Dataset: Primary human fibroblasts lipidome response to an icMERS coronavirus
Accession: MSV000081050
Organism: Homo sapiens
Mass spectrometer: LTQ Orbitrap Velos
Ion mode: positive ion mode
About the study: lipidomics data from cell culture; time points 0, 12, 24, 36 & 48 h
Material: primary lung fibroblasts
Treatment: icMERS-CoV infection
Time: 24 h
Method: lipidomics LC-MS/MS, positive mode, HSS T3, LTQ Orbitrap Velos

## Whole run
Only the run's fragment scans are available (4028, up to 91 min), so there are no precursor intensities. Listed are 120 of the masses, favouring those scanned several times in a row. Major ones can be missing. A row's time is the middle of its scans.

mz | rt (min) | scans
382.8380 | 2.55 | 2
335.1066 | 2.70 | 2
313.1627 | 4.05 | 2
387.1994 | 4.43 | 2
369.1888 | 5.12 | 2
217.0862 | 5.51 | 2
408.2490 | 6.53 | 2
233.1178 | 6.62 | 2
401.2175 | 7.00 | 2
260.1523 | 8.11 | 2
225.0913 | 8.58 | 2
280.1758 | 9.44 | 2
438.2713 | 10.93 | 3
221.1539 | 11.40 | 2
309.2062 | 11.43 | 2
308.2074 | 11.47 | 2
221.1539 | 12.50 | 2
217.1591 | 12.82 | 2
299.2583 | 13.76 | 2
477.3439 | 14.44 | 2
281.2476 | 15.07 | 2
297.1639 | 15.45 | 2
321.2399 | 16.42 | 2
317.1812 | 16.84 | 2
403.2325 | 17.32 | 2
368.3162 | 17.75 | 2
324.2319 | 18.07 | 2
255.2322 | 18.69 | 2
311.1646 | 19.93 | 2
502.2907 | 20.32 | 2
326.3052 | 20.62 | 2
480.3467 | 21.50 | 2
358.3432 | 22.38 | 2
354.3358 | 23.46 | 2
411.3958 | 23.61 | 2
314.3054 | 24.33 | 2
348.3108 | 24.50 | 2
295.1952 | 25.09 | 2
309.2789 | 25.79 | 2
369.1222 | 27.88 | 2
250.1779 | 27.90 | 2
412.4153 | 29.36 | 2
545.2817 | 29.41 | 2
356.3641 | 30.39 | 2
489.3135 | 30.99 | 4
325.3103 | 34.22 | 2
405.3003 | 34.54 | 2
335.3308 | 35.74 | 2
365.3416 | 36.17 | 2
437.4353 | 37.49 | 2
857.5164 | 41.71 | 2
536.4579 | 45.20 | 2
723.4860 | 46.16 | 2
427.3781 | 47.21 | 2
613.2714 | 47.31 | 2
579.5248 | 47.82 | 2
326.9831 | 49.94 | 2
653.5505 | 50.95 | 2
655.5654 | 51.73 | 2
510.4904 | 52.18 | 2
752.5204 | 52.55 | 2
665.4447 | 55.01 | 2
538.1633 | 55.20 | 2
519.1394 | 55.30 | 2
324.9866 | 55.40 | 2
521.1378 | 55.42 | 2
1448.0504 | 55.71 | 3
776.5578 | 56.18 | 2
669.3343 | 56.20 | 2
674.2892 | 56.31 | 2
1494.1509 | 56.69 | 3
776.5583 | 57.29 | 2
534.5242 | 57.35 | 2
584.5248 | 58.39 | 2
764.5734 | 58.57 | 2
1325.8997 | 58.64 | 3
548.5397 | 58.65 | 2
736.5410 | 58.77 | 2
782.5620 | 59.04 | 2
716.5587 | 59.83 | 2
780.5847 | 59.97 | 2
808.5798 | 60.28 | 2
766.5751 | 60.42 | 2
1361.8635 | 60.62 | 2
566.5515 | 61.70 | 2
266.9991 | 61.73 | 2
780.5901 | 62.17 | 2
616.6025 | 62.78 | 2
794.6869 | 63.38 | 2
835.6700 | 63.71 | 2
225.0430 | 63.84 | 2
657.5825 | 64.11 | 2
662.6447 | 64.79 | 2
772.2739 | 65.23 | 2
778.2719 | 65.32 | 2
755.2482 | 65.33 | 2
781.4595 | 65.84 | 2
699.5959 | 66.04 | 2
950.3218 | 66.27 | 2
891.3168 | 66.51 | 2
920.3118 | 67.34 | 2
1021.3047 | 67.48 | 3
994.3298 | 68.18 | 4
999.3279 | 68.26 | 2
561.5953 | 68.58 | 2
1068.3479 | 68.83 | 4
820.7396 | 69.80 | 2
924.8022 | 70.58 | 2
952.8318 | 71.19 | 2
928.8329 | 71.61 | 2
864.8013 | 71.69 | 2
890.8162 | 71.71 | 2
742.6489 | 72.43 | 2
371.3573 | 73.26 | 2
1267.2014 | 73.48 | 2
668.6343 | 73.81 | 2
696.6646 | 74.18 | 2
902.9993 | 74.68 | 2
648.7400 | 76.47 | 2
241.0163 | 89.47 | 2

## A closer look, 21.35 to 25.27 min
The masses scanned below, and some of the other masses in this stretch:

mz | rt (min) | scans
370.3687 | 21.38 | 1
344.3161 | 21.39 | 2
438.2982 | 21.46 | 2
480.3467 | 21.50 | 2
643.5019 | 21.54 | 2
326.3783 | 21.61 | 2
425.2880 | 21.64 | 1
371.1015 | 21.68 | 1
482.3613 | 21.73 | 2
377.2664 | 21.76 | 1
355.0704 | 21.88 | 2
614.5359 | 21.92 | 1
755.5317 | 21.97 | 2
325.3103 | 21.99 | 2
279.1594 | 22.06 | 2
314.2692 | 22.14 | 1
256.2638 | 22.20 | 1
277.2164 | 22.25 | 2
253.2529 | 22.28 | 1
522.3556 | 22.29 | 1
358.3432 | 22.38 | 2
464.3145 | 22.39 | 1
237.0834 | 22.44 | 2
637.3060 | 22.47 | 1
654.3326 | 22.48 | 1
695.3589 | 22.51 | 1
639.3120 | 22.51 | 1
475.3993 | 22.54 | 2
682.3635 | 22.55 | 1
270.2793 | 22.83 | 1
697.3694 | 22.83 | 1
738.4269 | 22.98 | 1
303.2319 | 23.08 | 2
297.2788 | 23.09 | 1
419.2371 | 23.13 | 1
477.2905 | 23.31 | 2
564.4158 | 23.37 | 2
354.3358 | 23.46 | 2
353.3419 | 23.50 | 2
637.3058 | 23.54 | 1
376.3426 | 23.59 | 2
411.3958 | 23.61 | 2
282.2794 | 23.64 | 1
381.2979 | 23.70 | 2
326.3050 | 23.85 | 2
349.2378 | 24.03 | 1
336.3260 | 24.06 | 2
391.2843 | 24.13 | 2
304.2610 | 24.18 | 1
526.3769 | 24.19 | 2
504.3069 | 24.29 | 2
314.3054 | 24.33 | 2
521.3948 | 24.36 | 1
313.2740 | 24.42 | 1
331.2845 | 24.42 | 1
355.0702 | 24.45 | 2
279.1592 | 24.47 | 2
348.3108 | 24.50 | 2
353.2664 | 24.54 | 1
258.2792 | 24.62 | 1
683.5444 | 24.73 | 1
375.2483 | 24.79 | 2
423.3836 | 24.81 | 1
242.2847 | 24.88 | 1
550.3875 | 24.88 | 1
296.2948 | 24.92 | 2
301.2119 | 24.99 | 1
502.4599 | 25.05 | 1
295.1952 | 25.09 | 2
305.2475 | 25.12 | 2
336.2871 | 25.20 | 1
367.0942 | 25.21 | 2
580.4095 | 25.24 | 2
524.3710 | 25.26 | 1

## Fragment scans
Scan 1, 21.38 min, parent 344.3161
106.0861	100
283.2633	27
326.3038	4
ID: [M+H]+ of C20H41NO3; probably N,N-bis(2-hydroxyethyl)hexadecanamide, CCCCCCCCCCCCCCCC(=O)N(CCO)CCO or a near isomer. Confidence 0.76.
Peaks: 326.3038 = C20H40NO2+ (H2O lost) | 283.2633 = C18H35O2+ (C2H7NO lost) | 106.0861 = C4H12NO2+

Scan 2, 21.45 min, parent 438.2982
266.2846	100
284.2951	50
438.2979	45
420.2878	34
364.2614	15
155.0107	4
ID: C21H44NO6P, seen as [M+H]+: LPE O-16:1.
Peaks: 438.2979 = C21H45NO6P+ precursor | 420.2878 = C21H43NO5P+ (H2O lost) | 364.2614 = C18H39NO4P+ (C3H6O2 lost) | 284.2951 = C18H38NO+ | 266.2846 = C18H36N+ | 155.0107 = C3H8O5P+

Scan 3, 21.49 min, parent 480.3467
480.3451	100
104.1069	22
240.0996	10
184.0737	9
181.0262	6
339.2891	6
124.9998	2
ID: Likely formula C24H50NO6P ([M+H]+, ion C24H51NO6P+). Confidence 0.95.
Peaks: 480.3451 = C24H51NO6P+ precursor | 339.2891 = C21H39O3+ | 240.0996 = C8H19NO5P+ | 184.0737 = C5H15NO4P+ | 181.0262 = C5H10O5P+ | 124.9998 = C2H6O4P+ | 104.1069 = C5H14NO+

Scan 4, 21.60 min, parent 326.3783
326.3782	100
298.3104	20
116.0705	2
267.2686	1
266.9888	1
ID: Tentative composition C22H48N+. This scan alone may not settle the call.

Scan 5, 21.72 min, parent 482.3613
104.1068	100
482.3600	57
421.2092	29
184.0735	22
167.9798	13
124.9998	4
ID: Likely the lipid LPC O-16:0 (C24H52NO6P, [M+H]+). Confidence 0.77.
Peaks: 482.3600 = C24H53NO6P+ precursor | 184.0735 = C5H15NO4P+ | 104.1068 = C5H14NO+

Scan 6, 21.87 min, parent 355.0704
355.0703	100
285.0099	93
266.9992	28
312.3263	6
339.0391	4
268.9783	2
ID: Reads as siloxane background ion. Confidence 0.95.

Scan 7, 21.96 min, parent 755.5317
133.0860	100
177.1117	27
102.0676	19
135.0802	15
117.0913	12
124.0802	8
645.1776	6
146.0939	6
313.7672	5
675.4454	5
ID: Tentatively the lipid PE 36:5 (C41H72NO8P, [M+NH4]+). This scan alone may not settle the call. Confidence 0.66.
Peaks: 135.0802 = C9H11O+ | 117.0913 = C6H13O2+

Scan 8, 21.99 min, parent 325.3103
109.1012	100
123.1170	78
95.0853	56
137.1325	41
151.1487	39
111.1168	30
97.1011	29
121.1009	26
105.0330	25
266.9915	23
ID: Likely formula C21H40O2 ([M+H]+, ion C21H41O2+). Confidence 0.86.
Peaks: 151.1487 = C11H19+ | 137.1325 = C10H17+ | 123.1170 = C9H15+ | 121.1009 = C9H13+ | 111.1168 = C8H15+ | 109.1012 = C8H13+ | 97.1011 = C7H13+ | 95.0853 = C7H11+

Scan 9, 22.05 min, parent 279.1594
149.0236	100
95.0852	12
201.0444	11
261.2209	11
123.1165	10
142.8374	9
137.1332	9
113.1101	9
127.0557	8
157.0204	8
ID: Likely formula C16H22O4 ([M+H]+, ion C16H23O4+). Confidence 0.98. Likely class: Benzene and substituted derivatives.
Peaks: 149.0236 = C8H5O3+ | 137.1332 = C10H17+ | 123.1165 = C9H15+ | 95.0852 = C7H11+
Ranked candidates for C16H22O4 [M+H]+: Dibutyl phthalate, CCCCOC(=O)c1ccccc1C(=O)OCCCC (0.35) | Octyl hydrogen phthalate, CCCCCCCCOC(=O)c1ccccc1C(=O)O (0.03) | not listed (0.62)

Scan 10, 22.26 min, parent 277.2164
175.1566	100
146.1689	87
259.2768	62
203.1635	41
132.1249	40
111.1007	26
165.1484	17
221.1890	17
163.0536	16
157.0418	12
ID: Ion formula C18H29O2+; adduct and structure open. This scan alone may not settle the call. Some main peaks are unassigned, so the spectrum may be mixed.

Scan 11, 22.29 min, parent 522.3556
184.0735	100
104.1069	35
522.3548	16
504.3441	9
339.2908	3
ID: Level 3: LPC 18:1 | C26H52NO7P | [M+H]+. The chain is known only by its carbons and double bonds.
Peaks: 522.3548 = C26H53NO7P+ precursor | 504.3441 = C26H51NO6P+ (H2O lost) | 184.0735 = C5H15NO4P+ | 104.1069 = C5H14NO+

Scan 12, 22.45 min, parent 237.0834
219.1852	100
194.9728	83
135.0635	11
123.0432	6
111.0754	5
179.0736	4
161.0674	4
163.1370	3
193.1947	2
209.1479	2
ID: Reads as inorganic or metal-containing ion. This scan alone may not settle the call. Confidence 0.91.

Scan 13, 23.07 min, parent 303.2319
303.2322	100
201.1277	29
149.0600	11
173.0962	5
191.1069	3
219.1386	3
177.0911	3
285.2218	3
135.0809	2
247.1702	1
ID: Ion formula C20H31O2+; adduct and structure open. Confidence 0.99.
Peaks: 303.2322 = C20H31O2+ precursor | 285.2218 = C20H29O+ (H2O lost) | 247.1702 = C16H23O2+ (C4H8 lost) | 219.1386 = C14H19O2+ (C6H12 lost) | 201.1277 = C14H17O+ | 191.1069 = C12H15O2+ | 177.0911 = C11H13O2+ | 173.0962 = C12H13O+ | 149.0600 = C9H9O2+ | 135.0809 = C9H11O+

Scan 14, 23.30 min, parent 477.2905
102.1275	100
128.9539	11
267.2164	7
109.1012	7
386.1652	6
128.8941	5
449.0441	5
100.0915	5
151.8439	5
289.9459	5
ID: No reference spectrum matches. No confident formula. Low-mass fragments fit 109.1012 C8H13+, 102.1275 C6H16N+.

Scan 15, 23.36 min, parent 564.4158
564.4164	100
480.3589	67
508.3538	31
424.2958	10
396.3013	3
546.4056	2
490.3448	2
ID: Tentative composition C35H54N3O3+. Confidence 0.52.
Peaks: 564.4164 = C35H54N3O3+ precursor | 508.3538 = C31H46N3O3+ (C4H8 lost) | 480.3589 = C30H46N3O2+ (C5H8O lost) | 424.2958 = C26H38N3O2+ | 396.3013 = C25H38N3O+

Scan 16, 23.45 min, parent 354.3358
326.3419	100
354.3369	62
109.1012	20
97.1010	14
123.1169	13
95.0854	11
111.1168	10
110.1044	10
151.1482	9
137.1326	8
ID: Likely formula C22H43NO2 ([M+H]+, ion C22H44NO2+). Confidence 0.71.
Peaks: 354.3369 = C22H44NO2+ precursor | 326.3419 = C21H44NO+ (CO lost) | 151.1482 = C11H19+ | 137.1326 = C10H17+ | 123.1169 = C9H15+ | 111.1168 = C8H15+ | 109.1012 = C8H13+ | 97.1010 = C7H13+ | 95.0854 = C7H11+

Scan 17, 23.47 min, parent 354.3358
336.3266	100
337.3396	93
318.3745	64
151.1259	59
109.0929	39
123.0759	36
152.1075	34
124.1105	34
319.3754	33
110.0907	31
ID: Tentative composition C22H44NO2+. Some main peaks are unassigned, so the spectrum may be mixed.

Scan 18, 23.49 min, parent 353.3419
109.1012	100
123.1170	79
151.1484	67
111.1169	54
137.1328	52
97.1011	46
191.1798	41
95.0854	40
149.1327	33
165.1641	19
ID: Likely formula C23H44O2 ([M+H]+, ion C23H45O2+). Confidence 0.93.
Peaks: 191.1798 = C14H23+ | 165.1641 = C12H21+ | 151.1484 = C11H19+ | 149.1327 = C11H17+ | 137.1328 = C10H17+ | 123.1170 = C9H15+ | 111.1169 = C8H15+ | 109.1012 = C8H13+ | 97.1011 = C7H13+ | 95.0854 = C7H11+

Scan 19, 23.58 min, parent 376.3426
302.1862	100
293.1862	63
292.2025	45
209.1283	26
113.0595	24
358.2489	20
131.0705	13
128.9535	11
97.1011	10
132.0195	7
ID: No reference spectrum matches. No confident formula. Low-mass fragments fit 131.0705 C6H11O3+, 97.1011 C7H13+.

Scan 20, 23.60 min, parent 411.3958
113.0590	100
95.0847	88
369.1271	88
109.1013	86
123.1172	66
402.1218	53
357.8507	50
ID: Tentative composition C25H51N2O2+. This scan alone may not settle the call. Confidence 0.73.
Peaks: 123.1172 = C9H15+ | 113.0590 = C6H9O2+ | 109.1013 = C8H13+ | 95.0847 = C7H11+

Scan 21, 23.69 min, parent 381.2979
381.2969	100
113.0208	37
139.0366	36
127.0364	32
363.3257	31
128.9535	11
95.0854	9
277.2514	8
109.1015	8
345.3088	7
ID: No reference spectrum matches. No confident formula. Low-mass fragments fit 109.1015 C8H13+, 95.0854 C7H11+.

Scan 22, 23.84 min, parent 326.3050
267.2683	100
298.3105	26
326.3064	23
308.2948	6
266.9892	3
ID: Likely formula C20H39NO2 ([M+H]+, ion C20H40NO2+). Confidence 0.74.
Peaks: 326.3064 = C20H40NO2+ precursor | 308.2948 = C20H38NO+ (H2O lost) | 298.3105 = C19H40NO+ (CO lost) | 267.2683 = C18H35O+ (C2H5NO lost)
Ranked candidates for C20H39NO2 [M+H]+: N-(2-oxoethyl)octadecanamide, CCCCCCCCCCCCCCCCCC(=O)NCC=O (0.26) | not listed (0.74)

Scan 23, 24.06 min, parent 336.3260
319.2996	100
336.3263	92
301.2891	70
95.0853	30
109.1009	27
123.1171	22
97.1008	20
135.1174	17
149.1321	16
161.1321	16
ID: Tentatively the lipid FA 22:2 amide (C22H41NO, [M+H]+). Confidence 0.79.
Peaks: 336.3263 = C22H42NO+ precursor | 319.2996 = C22H39O+ (NH3 lost) | 301.2891 = C22H37+ (H2O + NH3 lost) | 161.1321 = C12H17+ | 149.1321 = C11H17+ | 135.1174 = C10H15+ | 123.1171 = C9H15+ | 109.1009 = C8H13+ | 97.1008 = C7H13+ | 95.0853 = C7H11+

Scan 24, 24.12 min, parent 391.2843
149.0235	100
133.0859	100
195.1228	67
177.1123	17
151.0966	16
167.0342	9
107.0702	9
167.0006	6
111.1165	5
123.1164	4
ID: Tentative composition C24H39O4+. Confidence 0.53.
Peaks: 167.0342 = C8H7O4+ | 151.0966 = C6H15O4+ | 149.0235 = C8H5O3+ | 111.1165 = C8H15+ | 107.0702 = C4H11O3+

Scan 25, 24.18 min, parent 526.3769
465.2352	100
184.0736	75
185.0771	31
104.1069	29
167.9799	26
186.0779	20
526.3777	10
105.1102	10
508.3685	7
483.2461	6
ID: Tentative composition C26H55NO7P+. The selected precursor is its M+2 isotope peak.

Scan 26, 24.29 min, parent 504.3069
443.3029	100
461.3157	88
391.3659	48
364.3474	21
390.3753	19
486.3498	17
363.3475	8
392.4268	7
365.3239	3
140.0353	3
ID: Ion formula C23H48NNaO7P+; adduct and structure open. This scan alone may not settle the call. Some main peaks are unassigned, so the spectrum may be mixed.

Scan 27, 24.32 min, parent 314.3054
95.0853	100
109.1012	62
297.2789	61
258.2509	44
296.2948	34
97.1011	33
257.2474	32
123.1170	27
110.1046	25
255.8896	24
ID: Likely formula C19H39NO2 ([M+H]+, ion C19H40NO2+). Confidence 0.87.
Peaks: 297.2789 = C19H37O2+ (NH3 lost) | 296.2948 = C19H38NO+ (H2O lost) | 257.2474 = C16H33O2+ (C3H7N lost) | 123.1170 = C9H15+ | 109.1012 = C8H13+ | 97.1011 = C7H13+ | 95.0853 = C7H11+

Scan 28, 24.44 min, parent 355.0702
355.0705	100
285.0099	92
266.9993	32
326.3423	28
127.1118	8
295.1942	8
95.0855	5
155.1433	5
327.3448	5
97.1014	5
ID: Reads as siloxane background ion. Confidence 0.95.

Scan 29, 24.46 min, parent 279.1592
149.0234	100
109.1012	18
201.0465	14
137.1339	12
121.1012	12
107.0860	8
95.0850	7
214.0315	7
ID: Likely formula C16H22O4 ([M+H]+, ion C16H23O4+). Confidence 1.00.
Peaks: 149.0234 = C8H5O3+ | 121.1012 = C9H13+ | 109.1012 = C8H13+ | 107.0860 = C8H11+ | 95.0850 = C7H11+
Ranked candidates for C16H22O4 [M+H]+: Diisobutyl phthalate, CC(C)COC(=O)c1ccccc1C(=O)OCC(C)C (0.07) | Octyl hydrogen phthalate, CCCCCCCCOC(=O)c1ccccc1C(=O)O (0.05) | MEHP, CCCCC(CC)COC(=O)c1ccccc1C(=O)O (0.04) | not listed (0.84)

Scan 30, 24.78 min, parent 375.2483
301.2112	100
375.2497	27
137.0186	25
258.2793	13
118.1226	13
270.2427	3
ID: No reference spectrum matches. Formula candidates: C18H35N2O6+, score 0.36. Low-mass fragments fit 118.1226 C6H16NO+.

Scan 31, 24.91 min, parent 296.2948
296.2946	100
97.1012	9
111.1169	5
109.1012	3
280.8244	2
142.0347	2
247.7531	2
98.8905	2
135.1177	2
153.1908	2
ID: Ion formula C19H38NO+; adduct and structure open. Confidence 0.96.
Peaks: 296.2946 = C19H38NO+ precursor | 135.1177 = C10H15+ | 111.1169 = C8H15+ | 109.1012 = C8H13+ | 97.1012 = C7H13+

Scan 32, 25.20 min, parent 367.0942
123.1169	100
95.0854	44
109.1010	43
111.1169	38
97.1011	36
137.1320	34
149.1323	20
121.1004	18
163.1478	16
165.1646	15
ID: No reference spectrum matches. No confident formula. Low-mass fragments fit 165.1646 C12H21+, 163.1478 C12H19+, 149.1323 C11H17+, 137.1320 C10H17+, 123.1169 C9H15+, 121.1004 C9H13+, 111.1169 C8H15+, 109.1010 C8H13+, 97.1011 C7H13+, 95.0854 C7H11+.

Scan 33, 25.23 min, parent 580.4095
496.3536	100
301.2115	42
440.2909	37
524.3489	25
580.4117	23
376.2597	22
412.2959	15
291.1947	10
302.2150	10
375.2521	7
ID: Tentative composition C35H54N3O4+. Confidence 0.61.
Peaks: 580.4117 = C35H54N3O4+ precursor | 524.3489 = C31H46N3O4+ (C4H8 lost) | 496.3536 = C30H46N3O3+ (C5H8O lost) | 440.2909 = C26H38N3O3+ | 412.2959 = C25H38N3O2+ | 376.2597 = C21H34N3O3+ | 375.2521 = C23H35O4+ | 301.2115 = C15H29N2O4+ | 291.1947 = C18H27O3+

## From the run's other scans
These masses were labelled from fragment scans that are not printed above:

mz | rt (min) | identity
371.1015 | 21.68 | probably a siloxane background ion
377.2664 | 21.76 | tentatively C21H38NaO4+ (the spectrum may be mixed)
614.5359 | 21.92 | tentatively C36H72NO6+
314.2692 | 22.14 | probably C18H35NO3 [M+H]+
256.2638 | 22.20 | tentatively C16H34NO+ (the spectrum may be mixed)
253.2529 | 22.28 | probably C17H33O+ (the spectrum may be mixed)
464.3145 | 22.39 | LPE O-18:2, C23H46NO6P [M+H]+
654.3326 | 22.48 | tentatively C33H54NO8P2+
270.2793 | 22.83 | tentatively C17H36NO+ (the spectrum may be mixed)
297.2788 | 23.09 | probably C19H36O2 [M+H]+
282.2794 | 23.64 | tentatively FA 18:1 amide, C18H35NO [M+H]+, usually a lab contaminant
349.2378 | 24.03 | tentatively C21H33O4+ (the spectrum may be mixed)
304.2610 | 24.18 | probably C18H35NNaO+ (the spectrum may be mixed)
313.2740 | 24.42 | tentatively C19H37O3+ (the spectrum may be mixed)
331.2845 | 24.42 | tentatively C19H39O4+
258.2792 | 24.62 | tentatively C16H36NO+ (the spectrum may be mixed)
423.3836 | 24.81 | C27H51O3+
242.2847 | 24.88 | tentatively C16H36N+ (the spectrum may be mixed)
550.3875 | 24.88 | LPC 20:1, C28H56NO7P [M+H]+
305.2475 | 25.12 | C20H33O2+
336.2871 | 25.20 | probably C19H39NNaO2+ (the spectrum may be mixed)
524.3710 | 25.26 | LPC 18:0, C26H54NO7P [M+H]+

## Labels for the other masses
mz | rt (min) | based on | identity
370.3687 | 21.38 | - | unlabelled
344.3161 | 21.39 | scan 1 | likely N,N-bis(2-hydroxyethyl)hexadecanamide or an isomer, C20H41NO3 [M+H]+, usually a lab contaminant
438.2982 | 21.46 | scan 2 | putatively LPE O-16:1, C21H44NO6P [M+H]+
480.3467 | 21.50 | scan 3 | probably C24H50NO6P [M+H]+
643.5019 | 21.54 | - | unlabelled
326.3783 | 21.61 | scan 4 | tentatively C22H48N+
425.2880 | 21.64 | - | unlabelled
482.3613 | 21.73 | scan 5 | likely LPC O-16:0, C24H52NO6P [M+H]+
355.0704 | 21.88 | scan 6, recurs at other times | probably a siloxane background ion (perhaps background, or a peak's tail)
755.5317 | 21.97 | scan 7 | tentatively PE 36:5, C41H72NO8P [M+NH4]+
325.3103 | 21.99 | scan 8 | probably C21H40O2 [M+H]+
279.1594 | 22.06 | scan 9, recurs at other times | probably C16H22O4 [M+H]+ (perhaps background, or a peak's tail)
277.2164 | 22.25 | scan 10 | probably C18H29O2+ (the spectrum may be mixed)
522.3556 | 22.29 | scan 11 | LPC 18:1, C26H52NO7P [M+H]+
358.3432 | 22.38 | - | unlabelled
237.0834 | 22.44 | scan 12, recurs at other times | probably an inorganic or metal-containing ion (perhaps background, or a peak's tail)
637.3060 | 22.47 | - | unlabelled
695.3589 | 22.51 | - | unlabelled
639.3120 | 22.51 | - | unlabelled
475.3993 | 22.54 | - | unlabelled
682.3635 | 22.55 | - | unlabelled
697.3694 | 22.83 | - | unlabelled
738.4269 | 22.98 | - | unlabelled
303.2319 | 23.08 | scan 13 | C20H31O2+
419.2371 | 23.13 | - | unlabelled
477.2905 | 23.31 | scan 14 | unlabelled
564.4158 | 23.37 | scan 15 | tentatively C35H54N3O3+
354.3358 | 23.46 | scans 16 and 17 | probably C22H43NO2 [M+H]+
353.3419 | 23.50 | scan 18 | probably C23H44O2 [M+H]+
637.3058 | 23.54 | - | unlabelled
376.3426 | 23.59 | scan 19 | unlabelled
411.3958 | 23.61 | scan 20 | tentatively C25H51N2O2+
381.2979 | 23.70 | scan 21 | unlabelled
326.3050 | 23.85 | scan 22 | probably C20H39NO2 [M+H]+
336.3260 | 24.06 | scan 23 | tentatively FA 22:2 amide, C22H41NO [M+H]+, usually a lab contaminant
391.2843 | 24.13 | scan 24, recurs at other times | tentatively C24H39O4+ (perhaps background, or a peak's tail)
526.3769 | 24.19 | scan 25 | perhaps an isotope peak of C26H55NO7P+
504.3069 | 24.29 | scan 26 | probably C23H48NNaO7P+ (the spectrum may be mixed)
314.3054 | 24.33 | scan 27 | probably C19H39NO2 [M+H]+
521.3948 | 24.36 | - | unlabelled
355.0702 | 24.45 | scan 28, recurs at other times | probably a siloxane background ion (perhaps background, or a peak's tail)
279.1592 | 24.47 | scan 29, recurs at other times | probably C16H22O4 [M+H]+ (perhaps background, or a peak's tail)
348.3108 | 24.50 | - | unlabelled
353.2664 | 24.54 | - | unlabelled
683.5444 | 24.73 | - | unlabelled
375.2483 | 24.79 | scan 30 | unlabelled
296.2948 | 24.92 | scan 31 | C19H38NO+
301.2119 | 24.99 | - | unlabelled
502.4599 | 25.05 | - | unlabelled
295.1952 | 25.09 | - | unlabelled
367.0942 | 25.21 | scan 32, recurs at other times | unlabelled (perhaps background, or a peak's tail)
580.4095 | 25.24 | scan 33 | tentatively C35H54N3O4+